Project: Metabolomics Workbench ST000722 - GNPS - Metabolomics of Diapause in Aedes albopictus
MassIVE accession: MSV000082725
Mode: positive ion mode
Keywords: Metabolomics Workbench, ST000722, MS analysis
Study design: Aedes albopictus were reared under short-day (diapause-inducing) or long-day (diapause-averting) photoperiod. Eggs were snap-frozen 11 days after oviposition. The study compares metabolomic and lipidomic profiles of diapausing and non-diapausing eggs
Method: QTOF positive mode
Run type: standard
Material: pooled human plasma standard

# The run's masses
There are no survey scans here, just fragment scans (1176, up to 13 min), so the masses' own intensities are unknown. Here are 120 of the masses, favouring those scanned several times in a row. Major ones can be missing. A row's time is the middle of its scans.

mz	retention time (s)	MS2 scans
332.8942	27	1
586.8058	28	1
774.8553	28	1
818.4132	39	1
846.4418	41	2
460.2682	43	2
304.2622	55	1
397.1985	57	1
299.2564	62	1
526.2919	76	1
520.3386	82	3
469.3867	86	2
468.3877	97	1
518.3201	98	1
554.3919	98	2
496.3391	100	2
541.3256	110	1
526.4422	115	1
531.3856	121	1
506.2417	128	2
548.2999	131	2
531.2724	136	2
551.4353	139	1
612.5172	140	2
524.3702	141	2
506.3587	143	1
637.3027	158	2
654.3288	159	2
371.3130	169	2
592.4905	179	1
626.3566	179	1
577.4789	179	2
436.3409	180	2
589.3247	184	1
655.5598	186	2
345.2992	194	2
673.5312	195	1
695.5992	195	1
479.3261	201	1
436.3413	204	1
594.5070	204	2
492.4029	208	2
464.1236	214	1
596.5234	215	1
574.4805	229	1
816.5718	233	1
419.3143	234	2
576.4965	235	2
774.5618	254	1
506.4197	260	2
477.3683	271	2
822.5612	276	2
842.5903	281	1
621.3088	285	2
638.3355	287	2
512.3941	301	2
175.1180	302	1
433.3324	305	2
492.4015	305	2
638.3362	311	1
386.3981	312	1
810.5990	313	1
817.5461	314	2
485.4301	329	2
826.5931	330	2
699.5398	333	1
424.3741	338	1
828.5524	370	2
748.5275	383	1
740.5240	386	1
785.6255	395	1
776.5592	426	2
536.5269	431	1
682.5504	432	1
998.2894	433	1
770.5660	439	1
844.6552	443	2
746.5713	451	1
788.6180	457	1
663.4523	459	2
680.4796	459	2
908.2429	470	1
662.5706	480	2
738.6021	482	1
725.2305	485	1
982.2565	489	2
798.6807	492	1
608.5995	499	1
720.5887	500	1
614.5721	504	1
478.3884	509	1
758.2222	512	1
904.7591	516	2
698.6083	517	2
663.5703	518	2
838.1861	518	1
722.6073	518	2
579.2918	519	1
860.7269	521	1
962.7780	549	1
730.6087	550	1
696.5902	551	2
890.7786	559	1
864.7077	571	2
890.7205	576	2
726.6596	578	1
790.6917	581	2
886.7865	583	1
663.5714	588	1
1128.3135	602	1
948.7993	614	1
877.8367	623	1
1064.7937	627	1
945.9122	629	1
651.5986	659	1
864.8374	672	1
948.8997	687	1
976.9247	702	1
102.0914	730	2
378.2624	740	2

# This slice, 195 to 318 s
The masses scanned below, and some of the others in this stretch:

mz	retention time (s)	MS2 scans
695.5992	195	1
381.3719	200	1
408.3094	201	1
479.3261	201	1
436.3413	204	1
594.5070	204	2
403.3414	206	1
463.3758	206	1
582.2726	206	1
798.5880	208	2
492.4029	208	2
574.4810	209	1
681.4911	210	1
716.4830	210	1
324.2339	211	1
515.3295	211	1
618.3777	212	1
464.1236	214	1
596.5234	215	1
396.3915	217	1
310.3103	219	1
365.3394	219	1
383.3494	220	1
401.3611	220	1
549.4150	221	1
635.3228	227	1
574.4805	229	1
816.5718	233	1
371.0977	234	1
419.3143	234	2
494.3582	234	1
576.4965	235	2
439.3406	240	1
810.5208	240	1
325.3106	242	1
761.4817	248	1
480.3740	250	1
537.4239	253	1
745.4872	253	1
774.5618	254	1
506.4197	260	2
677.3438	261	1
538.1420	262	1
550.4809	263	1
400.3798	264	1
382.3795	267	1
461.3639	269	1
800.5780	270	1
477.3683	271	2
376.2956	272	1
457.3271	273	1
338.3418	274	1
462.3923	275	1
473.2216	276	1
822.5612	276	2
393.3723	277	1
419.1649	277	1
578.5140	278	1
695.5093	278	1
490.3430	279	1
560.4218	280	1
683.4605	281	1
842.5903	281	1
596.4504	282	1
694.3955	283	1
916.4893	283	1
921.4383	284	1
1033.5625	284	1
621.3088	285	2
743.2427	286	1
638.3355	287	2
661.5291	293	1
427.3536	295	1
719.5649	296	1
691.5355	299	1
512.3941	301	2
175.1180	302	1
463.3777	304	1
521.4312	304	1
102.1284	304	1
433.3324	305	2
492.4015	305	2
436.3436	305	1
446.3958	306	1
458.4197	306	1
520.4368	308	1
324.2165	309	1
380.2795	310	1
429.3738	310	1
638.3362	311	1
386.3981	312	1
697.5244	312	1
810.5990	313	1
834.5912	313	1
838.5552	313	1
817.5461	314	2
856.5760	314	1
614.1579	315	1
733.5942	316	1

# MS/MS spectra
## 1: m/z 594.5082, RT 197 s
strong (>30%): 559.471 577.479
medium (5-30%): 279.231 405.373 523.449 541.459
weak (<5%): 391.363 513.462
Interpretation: Ion C36H68NO5+, likely [M+NH4]+ of C36H64O5; structure open.
Peak assignments: 279.231 C18H31O2+; 405.373 C27H49O2+; 523.449 C36H59O2+; 541.459 C36H61O3+; 559.471 C36H63O4+; 577.479 C36H65O5+

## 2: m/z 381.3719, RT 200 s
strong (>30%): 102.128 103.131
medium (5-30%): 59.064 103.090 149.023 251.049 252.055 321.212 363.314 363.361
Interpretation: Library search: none. No formula scored well. Losses from the precursor: H2O to 363.361. Small ions: 102.128 C6H16N+.

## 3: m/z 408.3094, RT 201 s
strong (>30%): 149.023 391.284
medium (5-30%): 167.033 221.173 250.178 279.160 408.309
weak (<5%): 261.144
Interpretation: Ion C24H42NO4+, likely [M+NH4]+ of C24H38O4; structure open. Likely class: Benzene and substituted derivatives.
Peak assignments: 149.023 C8H5O3+; 167.033 C8H7O4+; 279.160 C16H23O4+; 391.284 C24H39O4+; 408.309 C24H42NO4+ precursor

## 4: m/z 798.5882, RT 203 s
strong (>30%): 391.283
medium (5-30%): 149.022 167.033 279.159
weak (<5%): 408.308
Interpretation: Ion C48H80NO8+, likely [2M+NH4]+ of C24H38O4; structure open. Another ion of the same compound would help confirm this.
Peak assignments: 149.022 C8H5O3+; 167.033 C8H7O4+; 279.159 C16H23O4+; 391.283 C24H39O4+; 408.308 C24H42NO4+

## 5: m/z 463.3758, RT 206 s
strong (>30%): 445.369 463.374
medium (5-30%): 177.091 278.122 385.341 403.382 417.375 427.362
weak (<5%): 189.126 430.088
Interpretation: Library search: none. Formula candidates: C29H51O4+, score 0.92. If right, neutral C29H50O4, [M+H]+. If C29H51O4+: fragments: 445.369 C29H49O3+, 177.091 C11H13O2+.

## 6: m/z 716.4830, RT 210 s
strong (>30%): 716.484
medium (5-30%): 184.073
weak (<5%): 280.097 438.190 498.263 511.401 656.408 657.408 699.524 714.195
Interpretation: Likely the lipid PS O-32:3 (C38H70NO9P, [M+H]+).
Peak assignments: 184.073 C5H15NO4P+; 280.097 C17H14NO3+; 438.190 C18H33NO9P+; 511.401 C30H55O6+; 657.408 C35H62O9P+; 716.484 C38H71NO9P+ precursor

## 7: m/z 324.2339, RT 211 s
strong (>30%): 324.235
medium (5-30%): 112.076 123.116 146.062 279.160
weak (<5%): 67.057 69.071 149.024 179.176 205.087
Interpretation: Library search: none. No formula scored well. Small ions: 123.116 C9H15+, 112.076 C6H10NO+.

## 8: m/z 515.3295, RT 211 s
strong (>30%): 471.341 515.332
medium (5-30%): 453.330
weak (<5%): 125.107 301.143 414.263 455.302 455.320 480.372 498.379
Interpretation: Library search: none. No formula scored well. Losses from the precursor: CO2 to 471.341. Small ions: 125.107 C7H13N2+.

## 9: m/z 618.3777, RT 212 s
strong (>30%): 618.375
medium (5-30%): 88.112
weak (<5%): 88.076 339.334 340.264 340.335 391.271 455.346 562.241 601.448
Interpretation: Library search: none. No formula scored well. Small ions: 88.112 C5H14N+, 88.076 C4H10NO+.

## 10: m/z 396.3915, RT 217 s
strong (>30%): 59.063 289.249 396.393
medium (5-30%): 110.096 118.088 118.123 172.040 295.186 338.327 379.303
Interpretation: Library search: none. No formula scored well. Small ions: 118.123 C6H16NO+, 110.096 C7H12N+.

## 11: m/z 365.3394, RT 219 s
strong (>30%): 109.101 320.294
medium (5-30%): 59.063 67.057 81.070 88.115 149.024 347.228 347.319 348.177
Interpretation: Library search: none. No formula scored well. Small ions: 109.101 C8H13+, 81.070 C6H9+.

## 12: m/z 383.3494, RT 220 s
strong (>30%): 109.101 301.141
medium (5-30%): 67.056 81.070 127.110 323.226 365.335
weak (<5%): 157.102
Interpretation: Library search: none. No formula scored well. Small ions: 109.101 C8H13+, 81.070 C6H9+.

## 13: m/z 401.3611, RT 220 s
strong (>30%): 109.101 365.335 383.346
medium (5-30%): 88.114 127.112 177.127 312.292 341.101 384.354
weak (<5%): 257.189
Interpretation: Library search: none. No formula scored well. Small ions: 127.112 C8H15O+, 109.101 C8H13+.

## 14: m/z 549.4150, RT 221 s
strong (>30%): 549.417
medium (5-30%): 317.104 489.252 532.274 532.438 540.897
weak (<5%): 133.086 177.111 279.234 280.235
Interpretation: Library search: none. No formula scored well. Small ions: 133.086 C6H13O3+. Often a marker: 133.086 (polyethylene glycol unit); isomers are possible.

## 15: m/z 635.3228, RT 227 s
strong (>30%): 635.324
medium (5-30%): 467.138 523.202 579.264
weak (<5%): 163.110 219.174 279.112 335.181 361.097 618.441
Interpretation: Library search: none. Formula candidates: C28H52NaO14+, score 0.11.

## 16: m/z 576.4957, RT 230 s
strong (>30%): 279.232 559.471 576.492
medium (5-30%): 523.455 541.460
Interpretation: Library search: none. Formula candidates: C36H66NO4+, score 0.71. If right, neutral C36H62O4, [M+NH4]+. If C36H66NO4+: assigned ions: 559.471 C36H63O4+, 541.460 C36H61O3+, 279.232 C18H31O2+. Losses from the precursor: NH3 to 559.471, H2O + NH3 to 541.460.

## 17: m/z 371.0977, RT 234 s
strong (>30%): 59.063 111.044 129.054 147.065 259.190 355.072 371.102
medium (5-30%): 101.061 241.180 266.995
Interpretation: Likely siloxane background ion.

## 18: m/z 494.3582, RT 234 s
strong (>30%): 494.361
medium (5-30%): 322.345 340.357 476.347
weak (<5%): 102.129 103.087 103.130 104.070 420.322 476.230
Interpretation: Likely the lipid LPE O-20:1 (C25H52NO6P, [M+H]+).
Peak assignments: 104.070 C4H10NO2+; 322.345 C22H44N+; 340.357 C22H46NO+; 420.322 C22H47NO4P+; 476.347 C25H51NO5P+; 494.361 C25H53NO6P+ precursor

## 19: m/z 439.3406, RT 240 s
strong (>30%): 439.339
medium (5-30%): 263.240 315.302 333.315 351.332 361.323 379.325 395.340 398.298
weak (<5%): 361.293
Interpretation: Ion formula probably C26H47O5+.

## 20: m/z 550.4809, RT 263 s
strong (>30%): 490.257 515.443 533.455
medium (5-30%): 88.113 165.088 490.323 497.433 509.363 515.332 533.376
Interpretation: Ion formula probably C34H64NO4+.
Peak assignments: 497.433 C34H57O2+; 515.443 C34H59O3+; 533.455 C34H61O4+

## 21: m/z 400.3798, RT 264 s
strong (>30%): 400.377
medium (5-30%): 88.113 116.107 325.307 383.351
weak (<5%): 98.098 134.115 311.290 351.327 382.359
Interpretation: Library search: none. No formula scored well. Small ions: 116.107 C6H14NO+, 88.113 C5H14N+.

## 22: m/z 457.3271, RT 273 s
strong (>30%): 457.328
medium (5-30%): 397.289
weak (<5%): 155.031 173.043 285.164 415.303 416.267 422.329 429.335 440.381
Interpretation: Ion formula probably C27H46NaO4+. Another ion of the same compound would help confirm this.

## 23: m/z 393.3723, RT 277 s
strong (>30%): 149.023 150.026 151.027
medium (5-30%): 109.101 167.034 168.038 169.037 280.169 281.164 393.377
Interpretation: Ion formula probably C26H49O2+. Another ion of the same compound would help confirm this. Some main peaks are unassigned, so the spectrum may be mixed.

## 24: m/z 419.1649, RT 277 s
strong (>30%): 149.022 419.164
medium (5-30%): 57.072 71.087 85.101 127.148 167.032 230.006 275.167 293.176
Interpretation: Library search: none. No formula scored well. Small ions: 127.148 C9H19+, 85.101 C6H13+.

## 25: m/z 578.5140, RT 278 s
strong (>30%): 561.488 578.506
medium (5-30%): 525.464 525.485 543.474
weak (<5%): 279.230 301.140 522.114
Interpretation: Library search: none. Formula candidates: C36H68NO4+, score 0.92. If right, neutral C36H64O4, [M+NH4]+. If C36H68NO4+: peaks explained: 561.488 C36H65O4+, 543.474 C36H63O3+, 525.485 C33H65O4+, 525.464 C36H61O2+, 279.230 C18H31O2+. Losses from the precursor: NH3 to 561.488.

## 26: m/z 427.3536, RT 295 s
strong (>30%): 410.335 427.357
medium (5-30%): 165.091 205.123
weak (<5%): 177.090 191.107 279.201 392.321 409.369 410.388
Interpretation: Ion formula probably C29H47O2+. The call may need more than this one scan.

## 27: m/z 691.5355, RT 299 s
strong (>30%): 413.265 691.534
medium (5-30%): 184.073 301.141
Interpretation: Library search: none. Formula candidates: C37H76N2O7P+, score 0.13.

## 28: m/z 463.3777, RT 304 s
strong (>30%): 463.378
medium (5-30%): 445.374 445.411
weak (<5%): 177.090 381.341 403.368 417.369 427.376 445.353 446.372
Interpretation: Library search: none. No formula scored well.

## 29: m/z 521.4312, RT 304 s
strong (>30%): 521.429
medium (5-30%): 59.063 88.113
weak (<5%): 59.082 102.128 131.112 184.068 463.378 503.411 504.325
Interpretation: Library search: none. No formula scored well. Small ions: 102.128 C6H16N+, 88.113 C5H14N+.

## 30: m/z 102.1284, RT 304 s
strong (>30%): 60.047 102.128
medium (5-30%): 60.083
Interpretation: Ion formula probably C6H16N+.

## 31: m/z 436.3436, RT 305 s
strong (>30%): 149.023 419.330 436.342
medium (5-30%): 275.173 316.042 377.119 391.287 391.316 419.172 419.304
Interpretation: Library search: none. No formula scored well. Losses from the precursor: C2H7N to 391.287.

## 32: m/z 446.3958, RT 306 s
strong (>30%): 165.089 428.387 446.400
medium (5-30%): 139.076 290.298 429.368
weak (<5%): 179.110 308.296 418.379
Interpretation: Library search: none. Formula candidates: C27H53NNaO2+, score 0.09. Losses from the precursor: NH3 to 429.368.

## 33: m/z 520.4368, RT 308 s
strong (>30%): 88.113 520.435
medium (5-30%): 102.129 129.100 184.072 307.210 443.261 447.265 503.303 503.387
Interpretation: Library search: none. No formula scored well. Small ions: 88.113 C5H14N+.

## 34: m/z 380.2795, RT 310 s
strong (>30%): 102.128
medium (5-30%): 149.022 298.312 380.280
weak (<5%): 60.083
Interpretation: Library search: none. Formula candidates: C22H38NO4+, score 0.36. Small ions: 102.128 C6H16N+.

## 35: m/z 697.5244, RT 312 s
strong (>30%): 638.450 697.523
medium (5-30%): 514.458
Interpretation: [M+Na]+ of SM 32:1;O2, C37H75N2O6P.
Peak assignments: 638.450 C34H66NNaO6P+; 697.523 C37H75N2NaO6P+ precursor

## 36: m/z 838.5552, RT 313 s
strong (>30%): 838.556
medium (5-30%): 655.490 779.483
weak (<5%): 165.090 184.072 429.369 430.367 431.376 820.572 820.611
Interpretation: Likely the lipid PC 36:3;O2 (C44H82NO10P, [M+Na]+).
Peak assignments: 165.090 C10H13O2+; 429.369 C27H50NaO2+; 779.483 C41H73NaO10P+; 838.556 C44H82NNaO10P+ precursor

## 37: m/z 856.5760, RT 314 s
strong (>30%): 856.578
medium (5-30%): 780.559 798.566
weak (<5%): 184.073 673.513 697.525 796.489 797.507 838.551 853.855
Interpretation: A weak lead: Hex2Cer 32:1;O2, C44H83NO13, [M+Na]+. Another ion of the same compound would help confirm this.
Peak assignments: 798.566 C42H81NNaO11+; 856.578 C44H83NNaO13+ precursor

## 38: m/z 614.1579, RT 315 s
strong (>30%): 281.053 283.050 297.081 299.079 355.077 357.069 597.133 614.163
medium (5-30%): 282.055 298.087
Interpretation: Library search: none. Formula candidates: C26H29N3NaO13+, score 0.30; C32H28N3O8S+, score 0.16. Losses from the precursor: NH3 to 597.133.

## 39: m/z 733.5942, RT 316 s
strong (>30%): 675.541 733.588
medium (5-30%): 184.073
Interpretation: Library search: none. Formula candidates: C40H81N2O9+, score 0.33.

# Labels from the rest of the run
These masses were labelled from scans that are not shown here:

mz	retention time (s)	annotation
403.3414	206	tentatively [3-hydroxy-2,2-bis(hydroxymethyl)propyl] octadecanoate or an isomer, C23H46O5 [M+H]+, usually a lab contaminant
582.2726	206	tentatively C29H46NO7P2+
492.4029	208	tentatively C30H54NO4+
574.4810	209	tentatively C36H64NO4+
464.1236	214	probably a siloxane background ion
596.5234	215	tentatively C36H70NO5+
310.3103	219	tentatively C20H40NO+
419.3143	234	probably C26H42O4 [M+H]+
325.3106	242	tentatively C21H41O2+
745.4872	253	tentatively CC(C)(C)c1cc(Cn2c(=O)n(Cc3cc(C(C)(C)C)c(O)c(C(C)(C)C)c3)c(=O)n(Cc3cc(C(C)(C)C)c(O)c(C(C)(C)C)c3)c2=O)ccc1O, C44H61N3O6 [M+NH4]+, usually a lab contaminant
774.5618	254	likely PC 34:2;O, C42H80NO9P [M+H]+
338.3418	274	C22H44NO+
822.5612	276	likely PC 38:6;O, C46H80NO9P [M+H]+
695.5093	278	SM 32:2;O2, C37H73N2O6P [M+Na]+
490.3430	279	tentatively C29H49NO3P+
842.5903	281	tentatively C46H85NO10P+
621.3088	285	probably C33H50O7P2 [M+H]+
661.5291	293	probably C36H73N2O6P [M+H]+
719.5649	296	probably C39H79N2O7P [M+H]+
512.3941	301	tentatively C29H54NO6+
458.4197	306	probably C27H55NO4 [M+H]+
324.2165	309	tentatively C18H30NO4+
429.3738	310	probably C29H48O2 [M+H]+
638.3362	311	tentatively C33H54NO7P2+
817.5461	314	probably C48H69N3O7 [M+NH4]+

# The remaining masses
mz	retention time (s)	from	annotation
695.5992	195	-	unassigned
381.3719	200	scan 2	unassigned
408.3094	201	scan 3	probably C24H38O4 [M+NH4]+
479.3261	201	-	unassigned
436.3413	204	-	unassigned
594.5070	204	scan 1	probably C36H64O5 [M+NH4]+
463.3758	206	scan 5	unassigned
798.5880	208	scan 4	probably C24H38O4 [2M+NH4]+
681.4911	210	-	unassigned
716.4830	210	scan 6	likely PS O-32:3, C38H70NO9P [M+H]+
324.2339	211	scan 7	unassigned
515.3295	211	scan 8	unassigned
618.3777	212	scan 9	unassigned
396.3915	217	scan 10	unassigned
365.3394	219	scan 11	unassigned
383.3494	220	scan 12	unassigned
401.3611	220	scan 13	unassigned
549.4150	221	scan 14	unassigned
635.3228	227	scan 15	unassigned
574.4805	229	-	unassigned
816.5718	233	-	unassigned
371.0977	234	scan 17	probably a siloxane background ion
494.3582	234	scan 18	likely LPE O-20:1, C25H52NO6P [M+H]+
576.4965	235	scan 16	unassigned
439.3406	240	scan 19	tentatively C26H47O5+
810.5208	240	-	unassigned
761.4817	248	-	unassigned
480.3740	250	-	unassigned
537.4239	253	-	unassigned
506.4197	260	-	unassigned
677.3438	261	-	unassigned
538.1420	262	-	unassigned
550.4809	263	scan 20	tentatively C34H64NO4+
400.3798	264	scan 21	unassigned
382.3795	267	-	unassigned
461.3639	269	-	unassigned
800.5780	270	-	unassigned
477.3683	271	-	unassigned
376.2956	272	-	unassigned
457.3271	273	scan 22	tentatively C27H46NaO4+
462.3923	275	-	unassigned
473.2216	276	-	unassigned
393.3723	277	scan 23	tentatively C26H49O2+ (the spectrum may be mixed)
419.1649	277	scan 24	unassigned
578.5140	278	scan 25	unassigned
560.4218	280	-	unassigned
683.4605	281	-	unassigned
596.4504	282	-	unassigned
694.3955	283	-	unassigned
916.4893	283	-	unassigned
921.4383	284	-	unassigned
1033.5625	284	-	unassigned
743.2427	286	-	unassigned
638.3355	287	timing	probably [M+NH4]+ of the molecule that gives 621.3088 (C33H50O7P2)
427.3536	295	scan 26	tentatively C29H47O2+
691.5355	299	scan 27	unassigned
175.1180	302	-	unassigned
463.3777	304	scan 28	unassigned
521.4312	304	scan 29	unassigned
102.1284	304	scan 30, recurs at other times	tentatively C6H16N+ (perhaps background, or a peak's tail)
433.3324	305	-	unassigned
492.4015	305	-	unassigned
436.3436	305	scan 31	unassigned
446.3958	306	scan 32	unassigned
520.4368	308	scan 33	unassigned
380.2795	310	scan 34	unassigned
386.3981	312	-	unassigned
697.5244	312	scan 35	SM 32:1;O2, C37H75N2O6P [M+Na]+
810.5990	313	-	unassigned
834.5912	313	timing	probably [M+H]+ of the molecule that gives 856.5760 (tentatively Hex2Cer 32:1;O2)
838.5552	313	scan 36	likely PC 36:3;O2, C44H82NO10P [M+Na]+
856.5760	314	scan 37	tentatively Hex2Cer 32:1;O2, C44H83NO13 [M+Na]+
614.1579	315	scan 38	unassigned
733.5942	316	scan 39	unassigned

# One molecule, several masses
- At 285 s, 2 masses probably come from one molecule, C33H50O7P2: 621.3088 [M+H]+ and 638.3355 [M+NH4]+.
- At 314 s, 2 masses probably come from one molecule, tentatively Hex2Cer 32:1;O2 (C44H83NO13): 856.5760 [M+Na]+ and 834.5912 [M+H]+.